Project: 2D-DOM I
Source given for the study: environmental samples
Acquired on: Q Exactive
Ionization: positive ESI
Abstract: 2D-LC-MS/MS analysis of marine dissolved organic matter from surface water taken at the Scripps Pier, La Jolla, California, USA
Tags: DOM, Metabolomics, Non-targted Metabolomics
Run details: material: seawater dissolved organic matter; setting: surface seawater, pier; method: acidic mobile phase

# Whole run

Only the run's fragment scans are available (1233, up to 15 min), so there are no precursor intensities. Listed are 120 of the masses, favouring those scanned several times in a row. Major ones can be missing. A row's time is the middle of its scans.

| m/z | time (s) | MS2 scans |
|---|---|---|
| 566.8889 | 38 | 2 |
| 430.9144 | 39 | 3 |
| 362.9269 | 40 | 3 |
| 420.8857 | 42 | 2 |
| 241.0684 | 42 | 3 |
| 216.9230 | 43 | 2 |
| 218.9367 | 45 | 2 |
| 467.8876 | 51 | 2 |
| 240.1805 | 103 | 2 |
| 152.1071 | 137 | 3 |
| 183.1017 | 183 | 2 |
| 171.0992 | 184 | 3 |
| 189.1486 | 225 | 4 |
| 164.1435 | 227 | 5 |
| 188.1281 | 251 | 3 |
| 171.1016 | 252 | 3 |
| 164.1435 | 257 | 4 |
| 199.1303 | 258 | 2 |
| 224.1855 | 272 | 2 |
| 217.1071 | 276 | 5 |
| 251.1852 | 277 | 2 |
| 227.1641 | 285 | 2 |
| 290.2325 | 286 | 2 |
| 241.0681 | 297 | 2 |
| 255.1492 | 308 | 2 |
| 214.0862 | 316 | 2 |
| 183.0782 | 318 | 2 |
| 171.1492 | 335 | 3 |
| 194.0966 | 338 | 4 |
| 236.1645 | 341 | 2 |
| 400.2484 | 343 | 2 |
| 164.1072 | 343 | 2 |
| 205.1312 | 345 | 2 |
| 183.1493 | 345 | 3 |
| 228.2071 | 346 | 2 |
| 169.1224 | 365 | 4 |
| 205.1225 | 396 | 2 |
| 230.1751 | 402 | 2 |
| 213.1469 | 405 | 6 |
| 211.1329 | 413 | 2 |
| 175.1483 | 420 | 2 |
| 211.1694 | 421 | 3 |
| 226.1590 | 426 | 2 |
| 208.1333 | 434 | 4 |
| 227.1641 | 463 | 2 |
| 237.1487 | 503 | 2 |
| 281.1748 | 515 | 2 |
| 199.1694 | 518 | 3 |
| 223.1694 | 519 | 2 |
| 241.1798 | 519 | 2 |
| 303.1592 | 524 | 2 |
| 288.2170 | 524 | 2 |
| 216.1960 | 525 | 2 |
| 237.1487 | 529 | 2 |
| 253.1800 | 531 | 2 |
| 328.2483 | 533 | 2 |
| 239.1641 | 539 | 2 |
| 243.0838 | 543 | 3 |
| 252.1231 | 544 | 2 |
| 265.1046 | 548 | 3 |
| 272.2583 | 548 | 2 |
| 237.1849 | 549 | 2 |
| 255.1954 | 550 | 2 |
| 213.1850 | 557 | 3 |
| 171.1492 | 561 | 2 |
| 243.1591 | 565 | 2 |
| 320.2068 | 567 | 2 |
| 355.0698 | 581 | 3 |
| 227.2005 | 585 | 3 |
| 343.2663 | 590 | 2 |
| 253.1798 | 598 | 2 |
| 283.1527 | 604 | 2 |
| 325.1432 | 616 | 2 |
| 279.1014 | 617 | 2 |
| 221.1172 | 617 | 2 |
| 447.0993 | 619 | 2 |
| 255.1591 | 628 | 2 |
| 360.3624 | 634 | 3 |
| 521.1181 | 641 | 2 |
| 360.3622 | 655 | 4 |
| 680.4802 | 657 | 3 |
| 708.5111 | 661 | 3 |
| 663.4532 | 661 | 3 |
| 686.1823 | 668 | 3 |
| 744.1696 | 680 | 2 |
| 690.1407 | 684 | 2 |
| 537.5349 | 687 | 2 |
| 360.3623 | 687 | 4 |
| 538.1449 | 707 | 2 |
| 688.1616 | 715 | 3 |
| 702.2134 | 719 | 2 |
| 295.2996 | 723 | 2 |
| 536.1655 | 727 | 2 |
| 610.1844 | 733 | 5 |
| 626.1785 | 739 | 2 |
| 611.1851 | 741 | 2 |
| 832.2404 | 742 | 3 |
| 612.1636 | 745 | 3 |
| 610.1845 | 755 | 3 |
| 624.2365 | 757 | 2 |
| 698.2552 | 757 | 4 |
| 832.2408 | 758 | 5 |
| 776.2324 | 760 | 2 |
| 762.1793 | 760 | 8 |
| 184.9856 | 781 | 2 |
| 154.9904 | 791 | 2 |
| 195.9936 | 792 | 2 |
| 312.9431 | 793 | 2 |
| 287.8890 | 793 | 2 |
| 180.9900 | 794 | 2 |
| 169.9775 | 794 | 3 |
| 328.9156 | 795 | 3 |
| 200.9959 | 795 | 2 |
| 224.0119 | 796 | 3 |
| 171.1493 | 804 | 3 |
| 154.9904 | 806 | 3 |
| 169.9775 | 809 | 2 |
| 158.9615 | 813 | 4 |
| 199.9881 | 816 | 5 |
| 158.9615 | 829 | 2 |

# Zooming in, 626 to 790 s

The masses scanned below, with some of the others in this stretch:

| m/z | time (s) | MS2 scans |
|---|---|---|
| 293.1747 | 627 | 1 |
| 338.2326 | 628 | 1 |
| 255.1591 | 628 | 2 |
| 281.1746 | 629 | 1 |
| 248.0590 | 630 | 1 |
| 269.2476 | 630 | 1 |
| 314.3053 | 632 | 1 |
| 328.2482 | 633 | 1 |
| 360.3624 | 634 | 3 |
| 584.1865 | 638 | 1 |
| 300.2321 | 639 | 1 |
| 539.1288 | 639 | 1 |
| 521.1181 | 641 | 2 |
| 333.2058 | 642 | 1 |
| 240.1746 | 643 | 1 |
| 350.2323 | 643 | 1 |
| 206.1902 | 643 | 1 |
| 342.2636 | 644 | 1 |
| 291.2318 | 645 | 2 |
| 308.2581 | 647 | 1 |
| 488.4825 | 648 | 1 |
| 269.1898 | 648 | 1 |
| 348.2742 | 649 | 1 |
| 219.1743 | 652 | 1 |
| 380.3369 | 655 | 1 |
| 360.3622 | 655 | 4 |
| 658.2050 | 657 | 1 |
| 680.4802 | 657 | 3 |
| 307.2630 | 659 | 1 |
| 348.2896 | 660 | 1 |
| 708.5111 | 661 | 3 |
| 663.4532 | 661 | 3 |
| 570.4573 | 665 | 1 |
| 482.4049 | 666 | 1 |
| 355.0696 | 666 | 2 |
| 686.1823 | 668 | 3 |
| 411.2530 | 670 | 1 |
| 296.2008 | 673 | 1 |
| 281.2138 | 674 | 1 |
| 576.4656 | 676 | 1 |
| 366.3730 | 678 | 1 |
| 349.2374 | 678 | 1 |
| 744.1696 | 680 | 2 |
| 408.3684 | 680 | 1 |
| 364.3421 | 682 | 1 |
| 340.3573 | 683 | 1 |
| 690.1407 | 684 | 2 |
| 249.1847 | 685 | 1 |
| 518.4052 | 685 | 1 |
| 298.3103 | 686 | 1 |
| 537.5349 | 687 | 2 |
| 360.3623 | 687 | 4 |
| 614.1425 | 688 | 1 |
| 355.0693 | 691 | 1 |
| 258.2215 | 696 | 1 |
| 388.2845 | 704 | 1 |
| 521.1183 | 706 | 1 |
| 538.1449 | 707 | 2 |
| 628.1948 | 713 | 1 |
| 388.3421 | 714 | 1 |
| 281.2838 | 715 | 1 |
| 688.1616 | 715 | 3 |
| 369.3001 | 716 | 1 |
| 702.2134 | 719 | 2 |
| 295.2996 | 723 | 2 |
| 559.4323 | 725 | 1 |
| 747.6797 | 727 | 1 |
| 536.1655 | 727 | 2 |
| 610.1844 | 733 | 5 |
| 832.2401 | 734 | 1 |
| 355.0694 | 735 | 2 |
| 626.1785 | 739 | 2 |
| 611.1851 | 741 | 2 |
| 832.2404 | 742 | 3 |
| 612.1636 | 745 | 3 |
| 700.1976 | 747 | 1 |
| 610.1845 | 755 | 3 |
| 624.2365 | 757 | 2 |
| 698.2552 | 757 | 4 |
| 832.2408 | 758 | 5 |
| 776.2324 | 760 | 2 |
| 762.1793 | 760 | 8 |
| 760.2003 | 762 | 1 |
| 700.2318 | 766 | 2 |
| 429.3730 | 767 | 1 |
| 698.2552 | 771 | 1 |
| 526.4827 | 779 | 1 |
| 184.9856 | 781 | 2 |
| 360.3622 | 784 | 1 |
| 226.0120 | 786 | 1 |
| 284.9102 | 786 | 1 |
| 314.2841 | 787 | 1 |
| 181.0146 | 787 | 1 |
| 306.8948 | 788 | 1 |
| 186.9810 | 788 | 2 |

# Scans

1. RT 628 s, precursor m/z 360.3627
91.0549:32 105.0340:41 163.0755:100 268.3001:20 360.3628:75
Composition C25H46N+; not identified further. Much of the strong signal is not assigned to this ion.

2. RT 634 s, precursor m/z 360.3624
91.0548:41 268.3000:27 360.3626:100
[M]+ of C25H46N: Cetalkonium, CCCCCCCCCCCCCCCC[N+](C)(C)Cc1ccccc1, or an isomer much like it. Class: Benzene and substituted derivatives.
Assigned peaks:
91.0548 C7H7+
268.3000 C18H38N+ (C7H8 lost)
360.3626 C25H46N+ precursor

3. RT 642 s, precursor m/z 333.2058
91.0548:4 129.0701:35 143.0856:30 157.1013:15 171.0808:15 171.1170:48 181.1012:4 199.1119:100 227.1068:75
Ion C20H29O4+, likely [M+H]+ of C20H28O4; structure open.
Assigned peaks:
91.0548 C7H7+
129.0701 C10H9+
143.0856 C11H11+ (C9H18O4 lost)
157.1013 C12H13+ (C8H16O4 lost)
171.0808 C12H11O+ (C8H18O3 lost)
171.1170 C13H15+ (C7H14O4 lost)
181.1012 C14H13+
199.1119 C14H15O+ (C6H14O3 lost)

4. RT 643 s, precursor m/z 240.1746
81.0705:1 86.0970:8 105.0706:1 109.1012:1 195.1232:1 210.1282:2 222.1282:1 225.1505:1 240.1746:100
Composition C17H22N+; not identified further.
Assigned peaks:
81.0705 C6H9+ (C11H13N lost)
86.0970 C5H12N+ (C12H10 lost)
105.0706 C8H9+ (C9H13N lost)
109.1012 C8H13+ (C9H9N lost)
210.1282 C15H16N+ (C2H6 lost)
240.1746 C17H22N+ precursor

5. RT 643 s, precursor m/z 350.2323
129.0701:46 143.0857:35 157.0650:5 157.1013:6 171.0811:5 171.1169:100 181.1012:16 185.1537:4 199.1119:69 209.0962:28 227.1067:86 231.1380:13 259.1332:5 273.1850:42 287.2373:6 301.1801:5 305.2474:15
Appears at about the same time as scan 3, and the two masses fit one molecule, C20H28O4, as [M+H]+ there and [M+NH4]+ here. That would make the ion C20H32NO4+.
Assigned peaks:
129.0701 C10H9+
143.0857 C11H11+
157.0650 C11H9O+
157.1013 C12H13+ (C8H19NO4 lost)
171.0811 C12H11O+
171.1169 C13H15+ (C7H17NO4 lost)
181.1012 C14H13+
185.1537 C11H21O2+ (C9H11NO2 lost)
231.1380 C15H19O2+ (C5H13NO2 lost)
273.1850 C18H25O2+ (C2H7NO2 lost)
301.1801 C19H25O3+

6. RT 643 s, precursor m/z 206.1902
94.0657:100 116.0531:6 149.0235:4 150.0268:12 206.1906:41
Ion C14H24N+, likely [M+H]+ of C14H23N; structure open.
Assigned peaks:
94.0657 C6H8N+ (C8H16 lost)
206.1906 C14H24N+ precursor

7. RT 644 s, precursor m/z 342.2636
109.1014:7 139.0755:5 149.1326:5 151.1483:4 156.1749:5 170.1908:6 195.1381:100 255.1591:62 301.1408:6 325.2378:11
Composition C19H36NO4+; not identified further.
Assigned peaks:
109.1014 C8H13+
139.0755 C8H11O2+
149.1326 C11H17+ (C8H19NO4 lost)
151.1483 C11H19+ (C8H17NO4 lost)
156.1749 C10H22N+ (C9H14O4 lost)
170.1908 C11H24N+ (C8H12O4 lost)
195.1381 C12H19O2+ (C7H17NO2 lost)
255.1591 C14H23O4+ (C5H13N lost)
325.2378 C19H33O4+ (NH3 lost)

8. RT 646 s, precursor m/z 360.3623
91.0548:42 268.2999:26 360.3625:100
[M]+ of C25H46N: Cetalkonium, CCCCCCCCCCCCCCCC[N+](C)(C)Cc1ccccc1, or an isomer much like it. Class: Benzene and substituted derivatives.
Assigned peaks:
91.0548 C7H7+
268.2999 C18H38N+ (C7H8 lost)
360.3625 C25H46N+ precursor

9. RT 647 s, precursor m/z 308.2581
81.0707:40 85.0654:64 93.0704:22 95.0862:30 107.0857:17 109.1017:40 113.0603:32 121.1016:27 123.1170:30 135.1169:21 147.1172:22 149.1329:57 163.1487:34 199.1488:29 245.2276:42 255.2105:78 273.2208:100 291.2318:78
Ion C19H34NO2+, likely [M+NH4]+ of C19H30O2; structure open.
Ranked candidates for C19H30O2 [M+NH4]+:
Androsterone, CC12CCC3C(CCC4CC(O)CCC43C)C1CCC2=O 15%
CC12CCC3C(CCC4CCCCC43C)C1CC(=O)OC2 10%
3-Hydroxyandrostan-16-one, CC12CCC3C(CCC4CC(O)CCC43C)C1CC(=O)C2 5%
18-ethyl-1-oxacyclooctadeca-8,11,14-trien-2-one, CCC1CCC=CCC=CCC=CCCCCCC(=O)O1 4%
other 66%
Assigned peaks:
81.0707 C6H9+
85.0654 C5H9O+
93.0704 C7H9+
95.0862 C7H11+
107.0857 C8H11+
109.1017 C8H13+ (C11H21NO2 lost)
113.0603 C6H9O2+ (C13H25N lost)
121.1016 C9H13+ (C10H21NO2 lost)
123.1170 C9H15+ (C10H19NO2 lost)
135.1169 C10H15+ (C9H19NO2 lost)
147.1172 C11H15+ (C8H19NO2 lost)
149.1329 C11H17+ (C8H17NO2 lost)
163.1487 C12H19+ (C7H15NO2 lost)
245.2276 C18H29+ (CH5NO2 lost)
255.2105 C19H27+ (2 H2O + NH3 lost)
291.2318 C19H31O2+ (NH3 lost)

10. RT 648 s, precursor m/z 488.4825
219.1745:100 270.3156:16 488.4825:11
Composition C33H62NO+; not identified further. Class: Benzene and substituted derivatives.
Ranked candidates:
CCCCCCCCCCCCCCCC[N+](C)(C)Cc1cc(C(C)(C)C)c(O)c(C(C)(C)C)c1 as [M]+ 11%
2,4-ditert-butyl-6-[(octadecylamino)methyl]phenol, CCCCCCCCCCCCCCCCCCNCc1cc(C(C)(C)C)cc(C(C)(C)C)c1O as [M+H]+ 4%
other 85%
Assigned peaks:
219.1745 C15H23O+
270.3156 C18H40N+
488.4825 C33H62NO+ precursor

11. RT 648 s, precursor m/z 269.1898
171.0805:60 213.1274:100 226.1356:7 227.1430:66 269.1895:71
Composition C19H25O+; not identified further.
Assigned peaks:
171.0805 C12H11O+ (C7H14 lost)
213.1274 C15H17O+ (C4H8 lost)
227.1430 C16H19O+ (C3H6 lost)
269.1895 C19H25O+ precursor

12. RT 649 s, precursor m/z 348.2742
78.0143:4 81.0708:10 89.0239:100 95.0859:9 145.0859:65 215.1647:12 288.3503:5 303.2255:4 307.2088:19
Ion C18H38NO5+, likely [M+NH4]+ of C18H34O5; structure open.
Assigned peaks:
81.0708 C6H9+
89.0239 C3H5O3+
95.0859 C7H11+
145.0859 C7H13O3+
215.1647 C12H23O3+ (C6H15NO2 lost)

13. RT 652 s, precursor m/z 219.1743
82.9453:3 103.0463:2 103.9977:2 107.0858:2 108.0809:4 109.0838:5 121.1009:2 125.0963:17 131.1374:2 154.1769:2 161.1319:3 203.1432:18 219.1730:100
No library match. Candidate ion formulas, none certain: C15H23O+ 0.74. Under C15H23O+: assigned product ions: 203.1432 C14H19O+, 161.1319 C12H17+, 125.0963 C8H13O+, 121.1009 C9H13+, 107.0858 C8H11+.

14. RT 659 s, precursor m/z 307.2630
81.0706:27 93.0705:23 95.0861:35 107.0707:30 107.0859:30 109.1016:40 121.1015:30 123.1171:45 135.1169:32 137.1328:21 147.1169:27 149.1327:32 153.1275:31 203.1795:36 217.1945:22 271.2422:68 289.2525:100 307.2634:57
Ion C20H35O2+, likely [M+H]+ of C20H34O2; structure open.
Assigned peaks:
81.0706 C6H9+
93.0705 C7H9+
95.0861 C7H11+
107.0859 C8H11+
109.1016 C8H13+ (C12H22O2 lost)
121.1015 C9H13+ (C11H22O2 lost)
123.1171 C9H15+ (C11H20O2 lost)
135.1169 C10H15+ (C10H20O2 lost)
137.1328 C10H17+ (C10H18O2 lost)
147.1169 C11H15+ (C9H20O2 lost)
149.1327 C11H17+ (C9H18O2 lost)
153.1275 C10H17O+ (C10H18O lost)
203.1795 C15H23+ (C5H12O2 lost)
271.2422 C20H31+ (2 H2O lost)
289.2525 C20H33O+ (H2O lost)
307.2634 C20H35O2+ precursor

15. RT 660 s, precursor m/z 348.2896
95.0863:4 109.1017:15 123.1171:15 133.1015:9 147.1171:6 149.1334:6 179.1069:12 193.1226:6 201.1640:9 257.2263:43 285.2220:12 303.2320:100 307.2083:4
Composition C22H38NO2+; not identified further. Class: Prenol lipids.
Assigned peaks:
95.0863 C7H11+
109.1017 C8H13+
123.1171 C9H15+
133.1015 C10H13+
147.1171 C11H15+
149.1334 C11H17+ (C11H21NO2 lost)
179.1069 C11H15O2+ (C11H23N lost)
193.1226 C12H17O2+ (C10H21N lost)
201.1640 C15H21+ (C7H17NO2 lost)
257.2263 C19H29+ (C3H9NO2 lost)
285.2220 C20H29O+
303.2320 C20H31O2+ (C2H7N lost)

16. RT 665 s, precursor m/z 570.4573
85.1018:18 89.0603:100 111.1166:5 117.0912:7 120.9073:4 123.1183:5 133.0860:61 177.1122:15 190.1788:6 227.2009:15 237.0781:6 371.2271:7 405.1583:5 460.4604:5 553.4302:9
Ion C29H64NO9+, likely [M+NH4]+ of C29H60O9; structure open. Class: Organooxygen compounds.
Ranked candidates for C29H60O9 [M+NH4]+:
CCCCCCCCCCCC(C)OCCOCCOCCOCCOCCOCCOCCOCCO 26%
CCCCCCCCCCCCCOCCOCCOCCOCCOCCOCCOCCOCCO 14%
CCCCCCCCCCC(CC)OCCOCCOCCOCCOCCOCCOCCOCCO (in silico) 4%
CCCCCCC(CCCCCC)OCCOCCOCCOCCOCCOCCOCCOCCO (in silico) 3%
other 53%
Assigned peaks:
85.1018 C6H13+
89.0603 C4H9O2+
111.1166 C8H15+
117.0912 C6H13O2+
133.0860 C6H13O3+
177.1122 C8H17O4+
227.2009 C14H27O2+
371.2271 C16H35O9+ (C13H29N lost)

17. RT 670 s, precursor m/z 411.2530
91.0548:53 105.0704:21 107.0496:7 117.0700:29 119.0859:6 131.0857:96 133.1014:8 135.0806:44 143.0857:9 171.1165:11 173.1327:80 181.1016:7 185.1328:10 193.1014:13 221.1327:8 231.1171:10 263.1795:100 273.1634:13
Ion C26H35O4+, likely [M+H]+ of C26H34O4; structure open.
Assigned peaks:
91.0548 C7H7+
105.0704 C8H9+
107.0496 C7H7O+
117.0700 C9H9+
119.0859 C9H11+
131.0857 C10H11+
133.1014 C10H13+
135.0806 C9H11O+
143.0857 C11H11+
171.1165 C13H15+
173.1327 C13H17+
181.1016 C14H13+
185.1328 C14H17+
193.1014 C15H13+
221.1327 C17H17+ (C9H18O4 lost)
263.1795 C20H23+ (C6H12O4 lost)

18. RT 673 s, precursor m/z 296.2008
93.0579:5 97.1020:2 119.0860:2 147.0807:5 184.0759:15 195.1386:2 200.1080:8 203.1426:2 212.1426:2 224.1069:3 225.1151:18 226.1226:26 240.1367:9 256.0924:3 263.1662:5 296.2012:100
Formula only (level 4): ion C20H26NO+; adduct uncertain.
Assigned peaks:
93.0579 C6H7N+•
97.1020 C7H13+ (C13H13NO lost)
119.0860 C9H11+ (C11H15NO lost)
147.0807 C10H11O+ (C10H15N lost)
184.0759 C12H10NO+ (C8H16 lost)
200.1080 C13H14NO+ (C7H12 lost)
203.1426 C14H19O+ (C6H7N lost)
224.1069 C15H14NO+ (C5H12 lost)
225.1151 C15H15NO+•
226.1226 C15H16NO+ (C5H10 lost)
296.2012 C20H26NO+ precursor

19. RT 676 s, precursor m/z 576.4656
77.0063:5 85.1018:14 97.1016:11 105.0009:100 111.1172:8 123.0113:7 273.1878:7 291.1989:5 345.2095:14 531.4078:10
Ion C32H66NO5S+, likely [M+NH4]+ of C32H62O5S; structure open. Class: Carboxylic acids and derivatives.
Assigned peaks:
77.0063 C2H5OS+
85.1018 C6H13+
97.1016 C7H13+
105.0009 C3H5O2S+
111.1172 C8H15+
123.0113 C3H7O3S+
531.4078 C30H59O5S+ (C2H7N lost)

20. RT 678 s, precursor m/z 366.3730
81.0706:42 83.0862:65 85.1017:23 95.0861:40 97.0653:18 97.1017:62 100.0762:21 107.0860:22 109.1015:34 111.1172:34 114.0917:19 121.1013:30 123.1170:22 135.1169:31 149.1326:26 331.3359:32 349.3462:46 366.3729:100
Ion C24H48NO+, likely [M+H]+ of C24H47NO; structure open. Class: Fatty Acyls.
Assigned peaks:
81.0706 C6H9+
83.0862 C6H11+
85.1017 C6H13+
95.0861 C7H11+
97.0653 C6H9O+
97.1017 C7H13+
100.0762 C5H10NO+
107.0860 C8H11+
109.1015 C8H13+
111.1172 C8H15+
114.0917 C6H12NO+
121.1013 C9H13+
123.1170 C9H15+
135.1169 C10H15+
149.1326 C11H17+
331.3359 C24H43+ (H2O + NH3 lost)
349.3462 C24H45O+ (NH3 lost)
366.3729 C24H48NO+ precursor

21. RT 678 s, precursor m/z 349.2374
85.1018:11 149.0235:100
Ion C21H33O4+, likely [M+H]+ of C21H32O4; structure open. Class: Benzene and substituted derivatives.
Ranked candidates for C21H32O4 [M+H]+:
2-tridecoxycarbonylbenzoic acid, CCCCCCCCCCCCCOC(=O)c1ccccc1C(=O)O 12%
2-O-decan-2-yl 1-O-propyl benzene-1,2-dicarboxylate, CCCCCCCCC(C)OC(=O)c1ccccc1C(=O)OCCC 3%
other 85%
Assigned peaks:
85.1018 C6H13+
149.0235 C8H5O3+

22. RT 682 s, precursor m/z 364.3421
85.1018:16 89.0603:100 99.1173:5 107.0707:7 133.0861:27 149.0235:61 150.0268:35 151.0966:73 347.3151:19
Ion C20H46NO4+, likely [M+NH4]+ of C20H42O4; structure open. Class: Organooxygen compounds.
Ranked candidates for C20H42O4 [M+NH4]+:
2-[2-(2-tetradecoxyethoxy)ethoxy]ethanol, CCCCCCCCCCCCCCOCCOCCOCCO 30%
other 70%
Assigned peaks:
85.1018 C6H13+
99.1173 C7H15+
107.0707 C4H11O3+
151.0966 C6H15O4+

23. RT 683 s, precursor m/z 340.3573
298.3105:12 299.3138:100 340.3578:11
Ion C22H46NO+, likely [M+H]+ of C22H45NO; structure open. Much of the strong signal is not assigned to this ion.

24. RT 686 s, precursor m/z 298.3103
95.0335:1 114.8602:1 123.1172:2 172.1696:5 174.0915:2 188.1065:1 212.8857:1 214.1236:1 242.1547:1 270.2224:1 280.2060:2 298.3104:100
Composition C19H40NO+; not identified further.

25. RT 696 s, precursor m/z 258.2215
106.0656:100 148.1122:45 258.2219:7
Ion C18H28N+, likely [M+H]+ of C18H27N; structure open.
Assigned peaks:
106.0656 C7H8N+ (C11H20 lost)
148.1122 C10H14N+ (C8H14 lost)
258.2219 C18H28N+ precursor

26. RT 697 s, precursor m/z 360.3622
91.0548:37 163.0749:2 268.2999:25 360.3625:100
[M]+ of C25H46N: Cetalkonium, CCCCCCCCCCCCCCCC[N+](C)(C)Cc1ccccc1, or an isomer much like it. Class: Benzene and substituted derivatives.
Assigned peaks:
91.0548 C7H7+
268.2999 C18H38N+ (C7H8 lost)
360.3625 C25H46N+ precursor

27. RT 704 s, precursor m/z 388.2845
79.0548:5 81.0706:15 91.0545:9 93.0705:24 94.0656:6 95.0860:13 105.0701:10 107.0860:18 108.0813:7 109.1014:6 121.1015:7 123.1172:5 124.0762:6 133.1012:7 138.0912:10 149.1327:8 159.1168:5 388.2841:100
Composition C24H38NO3+; not identified further.
Assigned peaks:
79.0548 C6H7+
81.0706 C6H9+
91.0545 C7H7+
93.0705 C7H9+
94.0656 C6H8N+
95.0860 C7H11+
105.0701 C8H9+
107.0860 C8H11+
108.0813 C7H10N+
109.1014 C8H13+
121.1015 C9H13+
123.1172 C9H15+
124.0762 C7H10NO+
133.1012 C10H13+
138.0912 C8H12NO+
149.1327 C11H17+
159.1168 C12H15+
388.2841 C24H38NO3+ precursor

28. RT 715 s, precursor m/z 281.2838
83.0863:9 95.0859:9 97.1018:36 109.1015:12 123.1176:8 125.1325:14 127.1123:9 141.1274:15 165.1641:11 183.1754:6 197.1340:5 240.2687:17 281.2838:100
Composition C19H37O+; not identified further.
Assigned peaks:
83.0863 C6H11+ (C13H26O lost)
95.0859 C7H11+ (C12H26O lost)
97.1018 C7H13+ (C12H24O lost)
109.1015 C8H13+ (C11H24O lost)
123.1176 C9H15+ (C10H22O lost)
125.1325 C9H17+ (C10H20O lost)
127.1123 C8H15O+ (C11H22 lost)
141.1274 C9H17O+ (C10H20 lost)
165.1641 C12H21+ (C7H16O lost)
183.1754 C12H23O+ (C7H14 lost)
281.2838 C19H37O+ precursor

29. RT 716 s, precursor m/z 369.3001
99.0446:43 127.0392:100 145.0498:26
Ion C22H41O4+, likely [M+H]+ of C22H40O4; structure open. Class: Fatty Acyls.
Assigned peaks:
99.0446 C5H7O2+
127.0392 C6H7O3+
145.0498 C6H9O4+

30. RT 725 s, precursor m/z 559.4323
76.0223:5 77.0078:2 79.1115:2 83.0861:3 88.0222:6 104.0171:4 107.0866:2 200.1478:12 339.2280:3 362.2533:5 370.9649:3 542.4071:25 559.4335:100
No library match. No formula scored well. Neutral losses: NH3 to 542.4071. Low-mass fragments fit 83.0861 C6H11+.

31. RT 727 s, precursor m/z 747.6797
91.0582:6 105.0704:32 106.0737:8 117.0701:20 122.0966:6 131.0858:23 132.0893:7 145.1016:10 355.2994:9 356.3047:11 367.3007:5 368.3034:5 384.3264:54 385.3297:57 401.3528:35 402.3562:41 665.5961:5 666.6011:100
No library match. No formula scored well. Low-mass fragments fit 145.1016 C11H13+, 131.0858 C10H11+, 122.0966 C8H12N+, 117.0701 C9H9+, 105.0704 C8H9+.

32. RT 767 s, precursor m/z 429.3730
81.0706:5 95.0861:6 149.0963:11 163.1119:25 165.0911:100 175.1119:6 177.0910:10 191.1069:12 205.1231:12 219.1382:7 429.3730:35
Composition C29H49O2+; not identified further. Class: Prenol lipids.
Assigned peaks:
81.0706 C6H9+
95.0861 C7H11+
149.0963 C10H13O+
163.1119 C11H15O+
165.0911 C10H13O2+
175.1119 C12H15O+
177.0910 C11H13O2+
191.1069 C12H15O2+
205.1231 C13H17O2+
219.1382 C14H19O2+
429.3730 C29H49O2+ precursor

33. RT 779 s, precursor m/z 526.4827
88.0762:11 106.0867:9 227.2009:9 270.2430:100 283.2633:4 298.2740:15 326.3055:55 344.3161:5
Composition C32H64NO4+; not identified further. Class: Fatty Acyls.
Assigned peaks:
88.0762 C4H10NO+
106.0867 C4H12NO2+
227.2009 C14H27O2+
270.2430 C16H32NO2+
283.2633 C18H35O2+
298.2740 C18H36NO2+
326.3055 C20H40NO2+
344.3161 C20H42NO3+ (C12H22O lost)

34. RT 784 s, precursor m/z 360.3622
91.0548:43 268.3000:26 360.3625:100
Composition C25H46N+; not identified further. Class: Benzene and substituted derivatives.
Assigned peaks:
91.0548 C7H7+
268.3000 C18H38N+ (C7H8 lost)
360.3625 C25H46N+ precursor

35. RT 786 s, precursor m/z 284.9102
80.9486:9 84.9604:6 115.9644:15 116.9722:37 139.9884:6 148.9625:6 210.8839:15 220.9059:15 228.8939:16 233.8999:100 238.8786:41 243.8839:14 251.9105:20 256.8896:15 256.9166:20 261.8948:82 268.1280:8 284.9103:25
Reads as inorganic or metal-containing ion.

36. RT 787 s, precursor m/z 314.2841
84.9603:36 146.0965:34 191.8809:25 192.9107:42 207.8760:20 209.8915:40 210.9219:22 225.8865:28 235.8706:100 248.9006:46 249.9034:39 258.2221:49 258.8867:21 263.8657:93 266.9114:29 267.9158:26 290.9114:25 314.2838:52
Composition C22H36N+; not identified further. This scan alone may not settle the call. Much of the strong signal is not assigned to this ion.

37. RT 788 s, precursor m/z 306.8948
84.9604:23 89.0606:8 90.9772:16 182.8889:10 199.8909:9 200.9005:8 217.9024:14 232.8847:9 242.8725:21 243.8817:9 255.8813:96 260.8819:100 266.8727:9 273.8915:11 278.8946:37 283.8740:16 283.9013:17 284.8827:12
Reads as inorganic or metal-containing ion.

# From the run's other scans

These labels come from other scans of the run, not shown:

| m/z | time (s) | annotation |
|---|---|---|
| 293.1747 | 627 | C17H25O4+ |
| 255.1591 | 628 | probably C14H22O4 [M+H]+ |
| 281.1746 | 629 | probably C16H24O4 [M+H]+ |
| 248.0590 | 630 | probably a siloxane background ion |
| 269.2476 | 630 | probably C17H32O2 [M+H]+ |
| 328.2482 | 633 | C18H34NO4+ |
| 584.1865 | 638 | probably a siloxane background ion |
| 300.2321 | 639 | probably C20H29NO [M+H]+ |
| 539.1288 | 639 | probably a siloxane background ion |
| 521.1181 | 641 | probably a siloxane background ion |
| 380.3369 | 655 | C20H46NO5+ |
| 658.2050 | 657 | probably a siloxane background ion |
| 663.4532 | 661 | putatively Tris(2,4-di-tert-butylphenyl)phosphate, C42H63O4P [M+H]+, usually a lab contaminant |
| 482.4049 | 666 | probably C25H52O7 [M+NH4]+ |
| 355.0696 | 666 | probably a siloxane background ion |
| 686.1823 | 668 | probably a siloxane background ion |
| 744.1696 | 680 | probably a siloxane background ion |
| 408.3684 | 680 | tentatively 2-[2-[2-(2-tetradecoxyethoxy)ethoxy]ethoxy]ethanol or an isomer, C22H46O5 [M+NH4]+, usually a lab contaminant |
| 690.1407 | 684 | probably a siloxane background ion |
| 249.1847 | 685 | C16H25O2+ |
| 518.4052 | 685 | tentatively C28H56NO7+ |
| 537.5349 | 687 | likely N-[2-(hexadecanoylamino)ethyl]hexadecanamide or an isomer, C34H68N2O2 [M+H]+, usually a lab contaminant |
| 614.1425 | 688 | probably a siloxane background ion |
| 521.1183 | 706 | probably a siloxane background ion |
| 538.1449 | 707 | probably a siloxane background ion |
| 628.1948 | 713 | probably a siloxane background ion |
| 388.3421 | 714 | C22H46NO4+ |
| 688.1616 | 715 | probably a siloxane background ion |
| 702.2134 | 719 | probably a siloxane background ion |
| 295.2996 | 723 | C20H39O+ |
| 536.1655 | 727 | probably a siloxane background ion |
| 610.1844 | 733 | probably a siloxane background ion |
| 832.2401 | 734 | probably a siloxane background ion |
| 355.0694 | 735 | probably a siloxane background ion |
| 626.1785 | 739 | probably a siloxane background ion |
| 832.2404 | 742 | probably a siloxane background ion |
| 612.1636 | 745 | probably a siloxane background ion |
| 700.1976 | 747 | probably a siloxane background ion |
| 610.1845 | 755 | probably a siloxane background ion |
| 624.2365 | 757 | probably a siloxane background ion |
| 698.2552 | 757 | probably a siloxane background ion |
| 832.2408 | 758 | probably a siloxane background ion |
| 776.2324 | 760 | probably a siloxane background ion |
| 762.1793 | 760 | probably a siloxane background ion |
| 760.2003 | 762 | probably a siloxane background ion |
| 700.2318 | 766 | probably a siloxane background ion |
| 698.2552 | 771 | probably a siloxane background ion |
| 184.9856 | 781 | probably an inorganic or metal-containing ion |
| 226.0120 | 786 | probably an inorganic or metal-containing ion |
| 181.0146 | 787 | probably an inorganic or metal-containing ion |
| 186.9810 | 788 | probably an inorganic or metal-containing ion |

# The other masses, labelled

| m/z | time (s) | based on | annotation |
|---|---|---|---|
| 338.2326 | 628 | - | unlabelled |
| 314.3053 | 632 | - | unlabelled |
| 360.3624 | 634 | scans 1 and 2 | Cetalkonium or an isomer, C25H46N [M]+, usually a lab contaminant |
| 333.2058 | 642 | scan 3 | probably C20H28O4 [M+H]+ |
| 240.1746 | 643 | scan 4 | C17H22N+ |
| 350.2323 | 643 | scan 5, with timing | probably [M+NH4]+ of the molecule that gives 333.2058 (C20H28O4) |
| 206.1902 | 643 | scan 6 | probably C14H23N [M+H]+ |
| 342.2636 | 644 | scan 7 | C19H36NO4+ |
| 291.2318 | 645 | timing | probably [M+H]+ of the molecule that gives 308.2581 (C19H30O2) |
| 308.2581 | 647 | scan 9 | probably C19H30O2 [M+NH4]+ |
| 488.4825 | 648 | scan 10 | C33H62NO+ |
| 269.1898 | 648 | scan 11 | C19H25O+ |
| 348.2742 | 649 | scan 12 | probably C18H34O5 [M+NH4]+ |
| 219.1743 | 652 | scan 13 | unlabelled |
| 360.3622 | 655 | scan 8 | Cetalkonium or an isomer, C25H46N [M]+, usually a lab contaminant |
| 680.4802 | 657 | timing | probably [M+NH4]+ of the molecule that gives 663.4532 (putatively Tris(2,4-di-tert-butylphenyl)phosphate), usually a lab contaminant |
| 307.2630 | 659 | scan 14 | probably C20H34O2 [M+H]+ |
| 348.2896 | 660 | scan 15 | C22H38NO2+ |
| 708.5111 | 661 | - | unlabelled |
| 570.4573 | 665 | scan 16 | probably C29H60O9 [M+NH4]+ |
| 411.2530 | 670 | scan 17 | probably C26H34O4 [M+H]+ |
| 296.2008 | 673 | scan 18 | C20H26NO+ |
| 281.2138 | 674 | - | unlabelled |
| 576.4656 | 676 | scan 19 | probably C32H62O5S [M+NH4]+ |
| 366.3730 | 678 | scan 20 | probably C24H47NO [M+H]+ |
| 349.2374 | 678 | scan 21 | probably C21H32O4 [M+H]+ |
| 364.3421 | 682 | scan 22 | probably C20H42O4 [M+NH4]+ |
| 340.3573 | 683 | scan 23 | probably C22H45NO [M+H]+ (the spectrum may be mixed) |
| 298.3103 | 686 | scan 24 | probably C19H40NO+ |
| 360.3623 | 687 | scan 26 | Cetalkonium or an isomer, C25H46N [M]+, usually a lab contaminant |
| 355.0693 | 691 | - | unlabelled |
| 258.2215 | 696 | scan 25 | probably C18H27N [M+H]+ |
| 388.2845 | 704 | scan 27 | C24H38NO3+ |
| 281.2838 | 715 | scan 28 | C19H37O+ |
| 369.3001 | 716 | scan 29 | probably C22H40O4 [M+H]+ |
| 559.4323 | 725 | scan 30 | unlabelled |
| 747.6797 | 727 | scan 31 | unlabelled |
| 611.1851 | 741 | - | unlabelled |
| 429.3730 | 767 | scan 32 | C29H49O2+ |
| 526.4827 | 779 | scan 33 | C32H64NO4+ |
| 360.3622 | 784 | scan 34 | C25H46N+ |
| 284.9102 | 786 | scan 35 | probably an inorganic or metal-containing ion |
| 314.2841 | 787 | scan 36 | probably C22H36N+ (the spectrum may be mixed) |
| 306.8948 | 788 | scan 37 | probably an inorganic or metal-containing ion |

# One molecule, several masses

- At 642 s, 2 masses probably come from one molecule, C20H28O4: 333.2058 [M+H]+ and 350.2323 [M+NH4]+.
- At 647 s, 2 masses probably come from one molecule, C19H30O2: 308.2581 [M+NH4]+ and 291.2318 [M+H]+.
- At 661 s, 2 masses probably come from one molecule, putatively Tris(2,4-di-tert-butylphenyl)phosphate (C42H63O4P), usually a lab contaminant: 663.4532 [M+H]+ and 680.4802 [M+NH4]+.